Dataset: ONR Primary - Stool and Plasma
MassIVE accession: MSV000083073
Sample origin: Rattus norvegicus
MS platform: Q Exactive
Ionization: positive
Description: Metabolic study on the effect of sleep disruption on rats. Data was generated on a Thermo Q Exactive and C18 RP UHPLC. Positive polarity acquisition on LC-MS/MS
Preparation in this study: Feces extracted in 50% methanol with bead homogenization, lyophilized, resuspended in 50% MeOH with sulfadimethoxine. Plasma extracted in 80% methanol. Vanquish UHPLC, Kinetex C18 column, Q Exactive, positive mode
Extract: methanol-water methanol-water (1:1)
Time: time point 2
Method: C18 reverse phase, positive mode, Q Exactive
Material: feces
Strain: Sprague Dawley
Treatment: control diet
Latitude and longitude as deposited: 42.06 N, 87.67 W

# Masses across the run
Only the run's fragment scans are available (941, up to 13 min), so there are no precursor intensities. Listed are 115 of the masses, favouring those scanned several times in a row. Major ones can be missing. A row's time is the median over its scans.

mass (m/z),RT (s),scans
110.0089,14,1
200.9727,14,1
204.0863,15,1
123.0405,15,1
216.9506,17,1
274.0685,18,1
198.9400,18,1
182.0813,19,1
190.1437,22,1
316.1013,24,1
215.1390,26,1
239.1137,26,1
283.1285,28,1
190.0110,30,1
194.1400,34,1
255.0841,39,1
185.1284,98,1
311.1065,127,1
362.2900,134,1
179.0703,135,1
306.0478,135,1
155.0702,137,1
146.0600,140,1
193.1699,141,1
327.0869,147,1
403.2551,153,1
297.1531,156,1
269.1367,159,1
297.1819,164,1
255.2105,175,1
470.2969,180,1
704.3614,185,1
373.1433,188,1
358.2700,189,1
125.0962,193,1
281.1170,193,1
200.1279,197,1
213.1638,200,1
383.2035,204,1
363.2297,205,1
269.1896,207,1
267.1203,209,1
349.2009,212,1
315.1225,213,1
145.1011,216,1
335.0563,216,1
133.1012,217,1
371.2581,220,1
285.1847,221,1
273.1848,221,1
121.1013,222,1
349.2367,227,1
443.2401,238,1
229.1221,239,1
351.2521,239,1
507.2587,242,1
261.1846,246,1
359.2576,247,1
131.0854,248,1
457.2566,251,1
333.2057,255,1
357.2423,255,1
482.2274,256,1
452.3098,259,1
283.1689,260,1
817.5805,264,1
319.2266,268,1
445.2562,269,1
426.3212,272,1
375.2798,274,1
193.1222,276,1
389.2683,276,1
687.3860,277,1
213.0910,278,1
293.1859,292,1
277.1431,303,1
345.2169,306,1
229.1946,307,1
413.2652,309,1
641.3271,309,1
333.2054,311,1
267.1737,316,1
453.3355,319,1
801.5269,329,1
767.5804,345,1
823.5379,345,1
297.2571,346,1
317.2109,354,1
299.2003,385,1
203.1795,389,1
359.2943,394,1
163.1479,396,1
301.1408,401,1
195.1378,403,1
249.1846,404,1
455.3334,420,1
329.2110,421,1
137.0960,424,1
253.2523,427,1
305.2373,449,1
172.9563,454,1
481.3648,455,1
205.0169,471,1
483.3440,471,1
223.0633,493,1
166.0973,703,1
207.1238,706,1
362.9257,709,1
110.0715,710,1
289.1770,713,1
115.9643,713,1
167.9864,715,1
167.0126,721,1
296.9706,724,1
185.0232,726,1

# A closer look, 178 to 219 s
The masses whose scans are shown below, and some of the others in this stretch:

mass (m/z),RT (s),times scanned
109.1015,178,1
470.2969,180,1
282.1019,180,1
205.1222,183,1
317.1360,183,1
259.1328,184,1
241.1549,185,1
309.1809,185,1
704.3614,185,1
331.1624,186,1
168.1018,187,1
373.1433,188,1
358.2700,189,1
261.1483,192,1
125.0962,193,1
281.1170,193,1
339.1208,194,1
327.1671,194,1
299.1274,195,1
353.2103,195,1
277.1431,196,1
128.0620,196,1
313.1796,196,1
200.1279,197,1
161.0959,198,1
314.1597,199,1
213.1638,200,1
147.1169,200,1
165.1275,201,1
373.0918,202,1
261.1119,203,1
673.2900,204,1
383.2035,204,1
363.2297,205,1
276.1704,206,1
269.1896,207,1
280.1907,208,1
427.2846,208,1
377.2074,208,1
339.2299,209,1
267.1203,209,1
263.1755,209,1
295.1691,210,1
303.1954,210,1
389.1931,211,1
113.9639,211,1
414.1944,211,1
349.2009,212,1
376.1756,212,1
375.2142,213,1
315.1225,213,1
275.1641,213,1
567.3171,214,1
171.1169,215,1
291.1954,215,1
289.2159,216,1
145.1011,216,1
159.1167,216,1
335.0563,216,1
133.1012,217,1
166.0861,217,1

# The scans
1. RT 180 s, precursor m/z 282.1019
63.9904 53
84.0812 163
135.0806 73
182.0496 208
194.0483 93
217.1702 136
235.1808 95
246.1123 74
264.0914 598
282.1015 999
Ion formula probably C11H16N5O2S+.
Fragment ions: m/z 84.0812 C5H10N+; m/z 182.0496 C6H8N5S+; m/z 264.0914 C11H14N5OS+ (H2O lost); m/z 282.1015 C11H16N5O2S+ (precursor)

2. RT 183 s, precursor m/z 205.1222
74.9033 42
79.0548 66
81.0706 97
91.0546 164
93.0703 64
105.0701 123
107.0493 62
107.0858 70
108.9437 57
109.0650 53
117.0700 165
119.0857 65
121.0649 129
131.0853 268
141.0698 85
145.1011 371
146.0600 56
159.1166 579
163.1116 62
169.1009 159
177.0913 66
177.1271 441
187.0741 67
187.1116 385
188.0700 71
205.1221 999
The ion is C13H17O2+.
Fragment ions: m/z 79.0548 C6H7+; m/z 81.0706 C6H9+; m/z 91.0546 C7H7+; m/z 93.0703 C7H9+; m/z 105.0701 C8H9+; m/z 107.0493 C7H7O+ (C6H10O lost); m/z 107.0858 C8H11+ (C5H6O2 lost); m/z 109.0650 C7H9O+ (C6H8O lost); m/z 117.0700 C9H9+ (C4H8O2 lost); m/z 119.0857 C9H11+ (C4H6O2 lost); m/z 121.0649 C8H9O+ (C5H8O lost); m/z 131.0853 C10H11+ (C3H6O2 lost); m/z 141.0698 C11H9+; m/z 145.1011 C11H13+ (C2H4O2 lost); m/z 159.1166 C12H15+ (CH2O2 lost); m/z 163.1116 C11H15O+ (C2H2O lost); m/z 169.1009 C13H13+ (2 H2O lost); m/z 177.0913 C11H13O2+ (C2H4 lost); m/z 177.1271 C12H17O+ (CO lost); m/z 187.1116 C13H15O+ (H2O lost); m/z 205.1221 C13H17O2+ (precursor)

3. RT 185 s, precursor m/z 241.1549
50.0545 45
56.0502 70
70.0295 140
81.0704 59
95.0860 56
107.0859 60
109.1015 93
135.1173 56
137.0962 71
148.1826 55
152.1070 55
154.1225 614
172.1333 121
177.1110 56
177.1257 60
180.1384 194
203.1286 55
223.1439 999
The ion is C12H21N2O3+.
Fragment ions: m/z 56.0502 C3H6N+; m/z 70.0295 C3H4NO+; m/z 81.0704 C6H9+; m/z 95.0860 C7H11+; m/z 107.0859 C8H11+; m/z 109.1015 C8H13+; m/z 135.1173 C10H15+; m/z 137.0962 C9H13O+; m/z 152.1070 C9H14NO+ (C3H7NO2 lost); m/z 154.1225 C9H16NO+ (C3H5NO2 lost); m/z 172.1333 C9H18NO2+ (C3H3NO lost); m/z 180.1384 C11H18NO+ (CH3NO2 lost); m/z 223.1439 C12H19N2O2+ (H2O lost)

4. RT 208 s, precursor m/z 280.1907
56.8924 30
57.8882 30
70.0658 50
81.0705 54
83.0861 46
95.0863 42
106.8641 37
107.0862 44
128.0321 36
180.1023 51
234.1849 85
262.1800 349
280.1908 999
The ion is C16H26NO3+.
Candidates for C16H25NO3 [M+H]+, with the chance of each: Penicillenol B1, CC=C1C(O)=C(C(=O)C(C)CCCCCC)C(=O)N1C (26%); Pyreudione E, CCCCCCCC(O)=C1C(=O)C2CCCCN2C1=O (7%); something else (67%)
Fragment ions: m/z 70.0658 C4H8N+; m/z 81.0705 C6H9+; m/z 83.0861 C6H11+; m/z 95.0863 C7H11+; m/z 107.0862 C8H11+; m/z 180.1023 C10H14NO2+; m/z 234.1849 C15H24NO+ (CH2O2 lost); m/z 262.1800 C16H24NO2+ (H2O lost); m/z 280.1908 C16H26NO3+ (precursor)

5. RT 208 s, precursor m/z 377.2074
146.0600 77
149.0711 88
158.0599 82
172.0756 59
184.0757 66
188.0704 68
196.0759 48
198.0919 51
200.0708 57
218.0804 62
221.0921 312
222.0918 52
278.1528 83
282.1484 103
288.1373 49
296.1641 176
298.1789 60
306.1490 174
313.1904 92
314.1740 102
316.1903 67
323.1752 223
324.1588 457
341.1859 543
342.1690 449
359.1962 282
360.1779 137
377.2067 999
Ion formula probably C20H29N2O5+.
Fragment ions: m/z 146.0600 C9H8NO+; m/z 149.0711 C8H9N2O+; m/z 158.0599 C10H8NO+; m/z 172.0756 C11H10NO+; m/z 184.0757 C12H10NO+; m/z 188.0704 C11H10NO2+; m/z 196.0759 C13H10NO+; m/z 198.0919 C13H12NO+; m/z 200.0708 C12H10NO2+; m/z 218.0804 C12H12NO3+; m/z 221.0921 C11H13N2O3+; m/z 282.1484 C18H20NO2+; m/z 296.1641 C19H22NO2+; m/z 306.1490 C20H20NO2+; m/z 313.1904 C19H25N2O2+ (CH2O2 + H2O lost); m/z 316.1903 C19H26NO3+ (CH3NO2 lost); m/z 323.1752 C20H23N2O2+ (3 H2O lost); m/z 324.1588 C20H22NO3+ (2 H2O + NH3 lost); m/z 341.1859 C20H25N2O3+ (2 H2O lost); m/z 342.1690 C20H24NO4+ (H2O + NH3 lost); m/z 359.1962 C20H27N2O4+ (H2O lost); m/z 377.2067 C20H29N2O5+ (precursor)

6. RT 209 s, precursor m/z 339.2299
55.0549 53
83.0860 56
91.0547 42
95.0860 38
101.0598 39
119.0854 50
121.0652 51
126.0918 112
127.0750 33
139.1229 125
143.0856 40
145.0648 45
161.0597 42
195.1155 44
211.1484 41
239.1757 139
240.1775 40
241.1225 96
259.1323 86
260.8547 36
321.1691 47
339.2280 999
By mass alone: 143.0856 C11H11+, 139.1229 C8H15N2+, 127.0750 C7H11O2+, 126.0918 C7H12NO+, 121.0652 C8H9O+, 119.0854 C9H11+, 101.0598 C5H9O2+, 95.0860 C7H11+, 91.0547 C7H7+, 83.0860 C6H11+.

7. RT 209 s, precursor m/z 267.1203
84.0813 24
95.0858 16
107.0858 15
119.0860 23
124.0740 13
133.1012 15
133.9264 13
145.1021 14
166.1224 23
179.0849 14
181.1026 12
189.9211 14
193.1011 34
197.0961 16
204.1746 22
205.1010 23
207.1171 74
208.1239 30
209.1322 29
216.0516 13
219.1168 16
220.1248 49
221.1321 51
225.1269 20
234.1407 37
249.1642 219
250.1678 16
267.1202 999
By mass alone: 107.0858 C8H11+, 95.0858 C7H11+, 84.0813 C5H10N+.

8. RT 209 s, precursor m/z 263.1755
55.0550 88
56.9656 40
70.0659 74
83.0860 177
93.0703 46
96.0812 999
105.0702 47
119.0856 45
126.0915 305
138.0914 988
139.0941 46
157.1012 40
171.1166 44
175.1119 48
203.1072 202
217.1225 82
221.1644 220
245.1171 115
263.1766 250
Ion formula probably C15H23N2O2+.
Fragment ions: m/z 55.0550 C4H7+; m/z 70.0659 C4H8N+; m/z 83.0860 C6H11+; m/z 93.0703 C7H9+; m/z 96.0812 C6H10N+; m/z 105.0702 C8H9+; m/z 119.0856 C9H11+; m/z 126.0915 C7H12NO+; m/z 138.0914 C8H12NO+; m/z 157.1012 C12H13+; m/z 171.1166 C13H15+ (C2H8N2O2 lost); m/z 175.1119 C12H15O+ (C3H8N2O lost); m/z 203.1072 C13H15O2+ (C2H8N2 lost); m/z 217.1225 C14H17O2+ (CH6N2 lost); m/z 221.1644 C13H21N2O+ (C2H2O lost); m/z 263.1766 C15H23N2O2+ (precursor)

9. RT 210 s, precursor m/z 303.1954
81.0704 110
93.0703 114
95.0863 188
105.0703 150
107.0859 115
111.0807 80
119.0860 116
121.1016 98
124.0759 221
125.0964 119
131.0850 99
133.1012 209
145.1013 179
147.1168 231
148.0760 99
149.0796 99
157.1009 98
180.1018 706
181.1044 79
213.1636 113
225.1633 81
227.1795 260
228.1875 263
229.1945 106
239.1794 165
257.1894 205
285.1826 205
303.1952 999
The ion is C19H27O3+.
Fragment ions: m/z 81.0704 C6H9+; m/z 93.0703 C7H9+; m/z 95.0863 C7H11+; m/z 105.0703 C8H9+; m/z 107.0859 C8H11+; m/z 111.0807 C7H11O+; m/z 119.0860 C9H11+; m/z 121.1016 C9H13+; m/z 125.0964 C8H13O+; m/z 131.0850 C10H11+; m/z 133.1012 C10H13+; m/z 145.1013 C11H13+; m/z 147.1168 C11H15+; m/z 157.1009 C12H13+; m/z 213.1636 C16H21+ (C3H6O3 lost); m/z 225.1633 C17H21+ (C2H6O3 lost); m/z 227.1795 C17H23+ (C2H4O3 lost); m/z 228.1875 C17H24+•; m/z 229.1945 C17H25+ (C2H2O3 lost); m/z 239.1794 C18H23+ (CH2O2 + H2O lost); m/z 257.1894 C18H25O+ (CH2O2 lost); m/z 303.1952 C19H27O3+ (precursor)

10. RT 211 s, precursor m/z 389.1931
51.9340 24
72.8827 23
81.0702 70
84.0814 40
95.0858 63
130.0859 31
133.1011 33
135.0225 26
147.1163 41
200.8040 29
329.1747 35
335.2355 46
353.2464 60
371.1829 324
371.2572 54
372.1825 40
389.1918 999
Precursor loses H2O to 371.1829. By mass alone: 133.1011 C10H13+, 130.0859 C6H12NO2+, 95.0858 C7H11+, 84.0814 C5H10N+, 81.0702 C6H9+.

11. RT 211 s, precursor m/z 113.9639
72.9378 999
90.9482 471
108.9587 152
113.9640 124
Reads as iron adduct ion (FeC2H4NO+).

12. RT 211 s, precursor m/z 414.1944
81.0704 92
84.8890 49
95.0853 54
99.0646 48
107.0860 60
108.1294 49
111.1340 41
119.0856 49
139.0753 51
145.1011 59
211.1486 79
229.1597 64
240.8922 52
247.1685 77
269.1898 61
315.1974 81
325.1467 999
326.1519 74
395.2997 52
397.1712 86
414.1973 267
By mass alone: 145.1011 C11H13+, 107.0860 C8H11+, 95.0853 C7H11+, 81.0704 C6H9+. Candidate ion formulas, none certain: C23H29ClN3O2+, score 0.35.

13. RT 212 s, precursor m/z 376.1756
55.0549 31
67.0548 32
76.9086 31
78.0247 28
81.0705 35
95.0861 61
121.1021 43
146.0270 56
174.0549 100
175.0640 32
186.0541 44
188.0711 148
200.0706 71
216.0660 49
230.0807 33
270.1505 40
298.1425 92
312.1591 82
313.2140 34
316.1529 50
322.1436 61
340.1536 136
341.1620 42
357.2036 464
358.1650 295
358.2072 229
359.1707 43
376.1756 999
Ion formula probably C20H26NO6+.
Candidates for C20H25NO6 [M+H]+, with the chance of each: CNc1cc(O)c2c(c1)C=CCC(O)C(O)C(=O)C=CC(C)C(C)OC2=O (18%); O=C(O)CCCCCCC1C(=O)CC(O)C1C=Cc1ccc([N+](=O)[O-])cc1 (3%); something else (79%)
Fragment ions: m/z 55.0549 C4H7+; m/z 67.0548 C5H7+; m/z 81.0705 C6H9+; m/z 95.0861 C7H11+; m/z 121.1021 C9H13+; m/z 174.0549 C10H8NO2+; m/z 186.0541 C11H8NO2+; m/z 188.0711 C11H10NO2+; m/z 200.0706 C12H10NO2+; m/z 216.0660 C12H10NO3+; m/z 230.0807 C13H12NO3+; m/z 312.1591 C19H22NO3+ (CH2O2 + H2O lost); m/z 322.1436 C20H20NO3+ (3 H2O lost); m/z 340.1536 C20H22NO4+ (2 H2O lost); m/z 358.1650 C20H24NO5+ (H2O lost); m/z 376.1756 C20H26NO6+ (precursor)

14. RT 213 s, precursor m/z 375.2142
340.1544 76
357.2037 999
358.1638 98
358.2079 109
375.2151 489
Likely formula C20H32O5 ([M+Na]+, ion C20H32NaO5+). A better scan would help confirm this.
Candidates for C20H32O5 [M+Na]+, with the chance of each: Prostaglandin E2, CCCCCC(O)C=CC1C(O)CC(=O)C1CC=CCCCC(=O)O (40%); PGI2, CCCCCC(O)C=CC1C(O)CC2OC(=CCCCC(=O)O)CC21 (21%); PGD2 (LMFA03010004), CCCCCC(O)C=CC1C(=O)CC(O)C1CC=CCCCC(=O)O (8%); Prostaglandin H2, CCCCCC(O)C=CC1C2CC(OO2)C1CC=CCCCC(=O)O (3%); something else (28%)
Fragment ions: m/z 357.2037 C20H30NaO4+ (H2O lost); m/z 375.2151 C20H32NaO5+ (precursor)

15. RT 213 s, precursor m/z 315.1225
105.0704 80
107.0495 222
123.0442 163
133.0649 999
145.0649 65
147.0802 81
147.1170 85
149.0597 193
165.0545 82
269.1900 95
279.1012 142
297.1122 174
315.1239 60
Likely formula C18H18O5 ([M+H]+, ion C18H19O5+). Class: Furanoid lignans.
Candidates for C18H18O5 [M+H]+, with the chance of each: 5-Hydroxyenterolactone, O=C1OCC(Cc2cccc(O)c2)C1Cc1cc(O)cc(O)c1 (26%); 4'-Hydroxyenterolactone, O=C1OCC(Cc2ccc(O)c(O)c2)C1Cc1cccc(O)c1 (10%); 4-Hydroxyenterolactone, O=C1OCC(Cc2cccc(O)c2)C1Cc1ccc(O)c(O)c1 (8%); 6'-Hydroxyenterolactone, O=C1OCC(Cc2cc(O)ccc2O)C1Cc1cccc(O)c1 (4%); 6-Hydroxyenterolactone, O=C1OCC(Cc2cccc(O)c2)C1Cc1cc(O)ccc1O (4%); something else (48%)
Fragment ions: m/z 105.0704 C8H9+; m/z 107.0495 C7H7O+; m/z 123.0442 C7H7O2+; m/z 133.0649 C9H9O+; m/z 145.0649 C10H9O+; m/z 147.0802 C10H11O+; m/z 147.1170 C11H15+; m/z 149.0597 C9H9O2+; m/z 165.0545 C9H9O3+; m/z 279.1012 C18H15O3+ (2 H2O lost); m/z 297.1122 C18H17O4+ (H2O lost); m/z 315.1239 C18H19O5+ (precursor)

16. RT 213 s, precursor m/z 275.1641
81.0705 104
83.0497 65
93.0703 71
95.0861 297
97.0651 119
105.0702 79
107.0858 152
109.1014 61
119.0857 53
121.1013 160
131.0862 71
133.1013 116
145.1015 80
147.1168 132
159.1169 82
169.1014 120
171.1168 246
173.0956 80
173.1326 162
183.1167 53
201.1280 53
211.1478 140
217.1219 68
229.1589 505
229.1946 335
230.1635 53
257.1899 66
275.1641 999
Likely formula C17H22O3 ([M+H]+, ion C17H23O3+).
Candidates for C17H22O3 [M+H]+, with the chance of each: Podocarpic acid, CC1(C(=O)O)CCCC2(C)c3cc(O)ccc3CCC12 (43%); 13-Hydroxy-8,11,13-podocarpatrien-18-oic acid, CC1(C(=O)O)CCCC2(C)c3ccc(O)cc3CCC12 (6%); CC12CCC(=O)C=C1CCC1C2=CCCC1(C)C(=O)O (5%); something else (46%)
Fragment ions: m/z 81.0705 C6H9+; m/z 83.0497 C5H7O+; m/z 93.0703 C7H9+; m/z 95.0861 C7H11+; m/z 97.0651 C6H9O+; m/z 105.0702 C8H9+; m/z 107.0858 C8H11+; m/z 109.1014 C8H13+; m/z 119.0857 C9H11+; m/z 121.1013 C9H13+; m/z 131.0862 C10H11+; m/z 133.1013 C10H13+; m/z 145.1015 C11H13+; m/z 147.1168 C11H15+; m/z 159.1169 C12H15+; m/z 169.1014 C13H13+; m/z 171.1168 C13H15+; m/z 173.0956 C12H13O+; m/z 173.1326 C13H17+; m/z 183.1167 C14H15+ (C3H8O3 lost); m/z 201.1280 C14H17O+ (C3H6O2 lost); m/z 211.1478 C16H19+ (CH2O2 + H2O lost); m/z 217.1219 C14H17O2+ (C3H6O lost); m/z 229.1589 C16H21O+ (CH2O2 lost); m/z 275.1641 C17H23O3+ (precursor)

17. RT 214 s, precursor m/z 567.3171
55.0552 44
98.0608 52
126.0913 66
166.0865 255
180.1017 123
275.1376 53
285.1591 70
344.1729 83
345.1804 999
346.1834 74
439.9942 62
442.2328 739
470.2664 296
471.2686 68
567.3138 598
By mass alone: 166.0865 C9H12NO2+, 126.0913 C7H12NO+.

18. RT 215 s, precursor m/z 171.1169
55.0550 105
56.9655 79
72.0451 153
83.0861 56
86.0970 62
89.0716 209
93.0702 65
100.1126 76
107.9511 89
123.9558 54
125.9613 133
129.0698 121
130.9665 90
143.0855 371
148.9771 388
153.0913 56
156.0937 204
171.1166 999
Precursor loses C2H4 to 143.0855, C3H6 to 129.0698, C6H6 to 93.0702. By mass alone: 143.0855 C11H11+, 129.0698 C10H9+, 93.0702 C7H9+, 83.0861 C6H11+.

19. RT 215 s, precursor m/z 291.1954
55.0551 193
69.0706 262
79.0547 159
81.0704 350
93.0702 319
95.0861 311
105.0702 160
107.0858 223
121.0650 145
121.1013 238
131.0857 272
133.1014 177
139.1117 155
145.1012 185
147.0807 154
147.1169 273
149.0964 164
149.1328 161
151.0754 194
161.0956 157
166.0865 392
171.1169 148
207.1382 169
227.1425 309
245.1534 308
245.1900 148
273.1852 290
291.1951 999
The ion is C18H27O3+.
Fragment ions: m/z 55.0551 C4H7+; m/z 69.0706 C5H9+; m/z 79.0547 C6H7+; m/z 81.0704 C6H9+; m/z 93.0702 C7H9+; m/z 95.0861 C7H11+; m/z 105.0702 C8H9+; m/z 107.0858 C8H11+; m/z 121.0650 C8H9O+; m/z 121.1013 C9H13+; m/z 131.0857 C10H11+; m/z 133.1014 C10H13+; m/z 139.1117 C9H15O+; m/z 145.1012 C11H13+; m/z 147.0807 C10H11O+; m/z 147.1169 C11H15+; m/z 149.0964 C10H13O+; m/z 149.1328 C11H17+; m/z 151.0754 C9H11O2+; m/z 161.0956 C11H13O+; m/z 171.1169 C13H15+; m/z 207.1382 C13H19O2+ (C5H8O lost); m/z 227.1425 C16H19O+; m/z 245.1534 C16H21O2+ (C2H6O lost); m/z 245.1900 C17H25O+ (CH2O2 lost); m/z 273.1852 C18H25O2+ (H2O lost); m/z 291.1951 C18H27O3+ (precursor)

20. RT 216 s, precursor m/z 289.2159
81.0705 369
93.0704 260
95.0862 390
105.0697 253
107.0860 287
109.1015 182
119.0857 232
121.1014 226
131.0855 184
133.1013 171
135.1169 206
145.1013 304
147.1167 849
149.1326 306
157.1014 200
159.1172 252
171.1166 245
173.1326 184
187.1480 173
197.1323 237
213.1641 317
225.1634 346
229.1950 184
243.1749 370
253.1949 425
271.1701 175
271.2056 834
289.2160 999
[M+H]+ of C19H28O2. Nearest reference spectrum Dehydroepiandrosterone, CC12CCC3C(CC=C4CC(O)CCC43C)C1CCC2=O; the fit is partial, so an isomer is as likely. The isomer androstanedione (CC12CCC3C(CCC4CC(=O)CCC43C)C1CCC2=O) fits about as well. Class: Lipids and lipid-like molecules / Steroids and steroid derivatives.
Fragment ions: m/z 81.0705 C6H9+; m/z 93.0704 C7H9+; m/z 95.0862 C7H11+; m/z 105.0697 C8H9+; m/z 107.0860 C8H11+; m/z 109.1015 C8H13+; m/z 119.0857 C9H11+; m/z 121.1014 C9H13+; m/z 131.0855 C10H11+; m/z 133.1013 C10H13+; m/z 135.1169 C10H15+; m/z 145.1013 C11H13+; m/z 147.1167 C11H15+; m/z 149.1326 C11H17+; m/z 157.1014 C12H13+; m/z 159.1172 C12H15+; m/z 171.1166 C13H15+; m/z 173.1326 C13H17+; m/z 187.1480 C14H19+; m/z 213.1641 C16H21+ (C3H8O2 lost); m/z 225.1634 C17H21+; m/z 253.1949 C19H25+ (2 H2O lost); m/z 271.2056 C19H27O+ (H2O lost); m/z 289.2160 C19H29O2+ (precursor)

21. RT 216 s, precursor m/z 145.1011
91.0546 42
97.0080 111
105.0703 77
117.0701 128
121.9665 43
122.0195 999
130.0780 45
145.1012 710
The ion is C11H13+. Much of the strong signal is not assigned to this ion.

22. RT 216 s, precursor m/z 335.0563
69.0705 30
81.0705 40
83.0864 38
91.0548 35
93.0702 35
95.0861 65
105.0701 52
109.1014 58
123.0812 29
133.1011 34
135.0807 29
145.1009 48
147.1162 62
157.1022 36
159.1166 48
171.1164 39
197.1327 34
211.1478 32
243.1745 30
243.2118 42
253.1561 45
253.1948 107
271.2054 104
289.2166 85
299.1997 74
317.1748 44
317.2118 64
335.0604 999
By mass alone: 145.1009 C11H13+, 133.1011 C10H13+, 109.1014 C8H13+, 105.0701 C8H9+, 95.0861 C7H11+, 93.0702 C7H9+, 91.0548 C7H7+, 69.0705 C5H9+.

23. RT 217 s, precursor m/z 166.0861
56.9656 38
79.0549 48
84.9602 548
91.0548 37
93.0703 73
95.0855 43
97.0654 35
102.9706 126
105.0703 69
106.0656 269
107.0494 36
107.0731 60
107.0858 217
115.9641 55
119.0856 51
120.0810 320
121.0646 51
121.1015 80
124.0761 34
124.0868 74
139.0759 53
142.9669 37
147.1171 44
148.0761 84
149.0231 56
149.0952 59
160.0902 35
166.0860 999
Likely formula C9H11NO2 ([M+H]+, ion C9H12NO2+).
Candidates for C9H11NO2 [M+H]+, with the chance of each: 3-(4-Aminophenyl)propionic acid, Nc1ccc(CCC(=O)O)cc1 (17%); something else (83%)
Fragment ions: m/z 79.0549 C6H7+ (C3H5NO2 lost); m/z 91.0548 C7H7+ (C2H5NO2 lost); m/z 93.0703 C7H9+ (C2H3NO2 lost); m/z 95.0855 C7H11+ (C2HNO2 lost); m/z 97.0654 C6H9O+ (C3H3NO lost); m/z 105.0703 C8H9+ (CH3NO2 lost); m/z 106.0656 C7H8N+ (C2H4O2 lost); m/z 107.0494 C7H7O+ (C2H5NO lost); m/z 107.0731 C7H9N+•; m/z 107.0858 C8H11+ (CHNO2 lost); m/z 120.0810 C8H10N+ (CH2O2 lost); m/z 121.0646 C8H9O+ (CH3NO lost); m/z 124.0761 C7H10NO+ (C2H2O lost); m/z 139.0759 C8H11O2+ (HCN lost); m/z 148.0761 C9H10NO+ (H2O lost); m/z 166.0860 C9H12NO2+ (precursor)

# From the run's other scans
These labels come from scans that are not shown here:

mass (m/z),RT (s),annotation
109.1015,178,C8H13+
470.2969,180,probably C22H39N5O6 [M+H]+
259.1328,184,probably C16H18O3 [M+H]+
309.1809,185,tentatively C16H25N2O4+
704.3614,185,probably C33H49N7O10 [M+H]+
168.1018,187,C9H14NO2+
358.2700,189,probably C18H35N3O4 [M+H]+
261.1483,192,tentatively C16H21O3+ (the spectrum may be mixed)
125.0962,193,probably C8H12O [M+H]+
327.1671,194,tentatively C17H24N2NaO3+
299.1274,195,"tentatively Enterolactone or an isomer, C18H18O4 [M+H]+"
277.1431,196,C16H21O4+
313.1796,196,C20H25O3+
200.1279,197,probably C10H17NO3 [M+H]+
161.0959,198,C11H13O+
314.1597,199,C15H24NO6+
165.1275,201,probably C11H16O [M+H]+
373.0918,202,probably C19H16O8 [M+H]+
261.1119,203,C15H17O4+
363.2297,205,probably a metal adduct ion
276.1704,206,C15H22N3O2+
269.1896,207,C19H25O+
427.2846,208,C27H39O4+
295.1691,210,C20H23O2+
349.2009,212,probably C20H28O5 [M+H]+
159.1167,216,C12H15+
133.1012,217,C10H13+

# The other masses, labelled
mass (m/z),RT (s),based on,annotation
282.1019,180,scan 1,tentatively C11H16N5O2S+
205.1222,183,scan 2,C13H17O2+
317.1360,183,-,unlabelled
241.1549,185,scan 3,C12H21N2O3+
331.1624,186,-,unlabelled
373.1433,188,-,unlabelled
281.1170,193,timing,probably [M+H-H2O]+ of the molecule that gives 299.1274 (tentatively Enterolactone or an isomer)
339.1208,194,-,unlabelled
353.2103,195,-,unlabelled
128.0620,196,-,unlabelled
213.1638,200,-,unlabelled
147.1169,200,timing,probably [M+H-H2O]+ of the molecule that gives 165.1275 (C11H16O)
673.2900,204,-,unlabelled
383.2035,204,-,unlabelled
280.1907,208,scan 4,C16H26NO3+
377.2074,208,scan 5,tentatively C20H29N2O5+
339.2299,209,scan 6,unlabelled
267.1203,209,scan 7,unlabelled
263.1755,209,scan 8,tentatively C15H23N2O2+
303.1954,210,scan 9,C19H27O3+
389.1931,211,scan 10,unlabelled
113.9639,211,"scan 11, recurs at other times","probably an iron adduct ion (perhaps background, or a peak's tail)"
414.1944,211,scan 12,unlabelled
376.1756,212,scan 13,tentatively C20H26NO6+
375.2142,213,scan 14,probably C20H32O5 [M+Na]+
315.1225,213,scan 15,probably C18H18O5 [M+H]+
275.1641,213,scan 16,probably C17H22O3 [M+H]+
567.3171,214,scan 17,unlabelled
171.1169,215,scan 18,unlabelled
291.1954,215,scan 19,C18H27O3+
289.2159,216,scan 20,"tentatively Dehydroepiandrosterone or an isomer, C19H28O2 [M+H]+"
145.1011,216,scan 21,probably C11H13+ (the spectrum may be mixed)
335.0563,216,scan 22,unlabelled
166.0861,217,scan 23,probably C9H11NO2 [M+H]+

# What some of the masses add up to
- At 195 s, 2 masses probably come from one molecule, tentatively Enterolactone or an isomer (C18H18O4): 299.1274 [M+H]+ and 281.1170 [M+H-H2O]+.
- At 201 s, 2 masses probably come from one molecule, C11H16O: 165.1275 [M+H]+ and 147.1169 [M+H-H2O]+.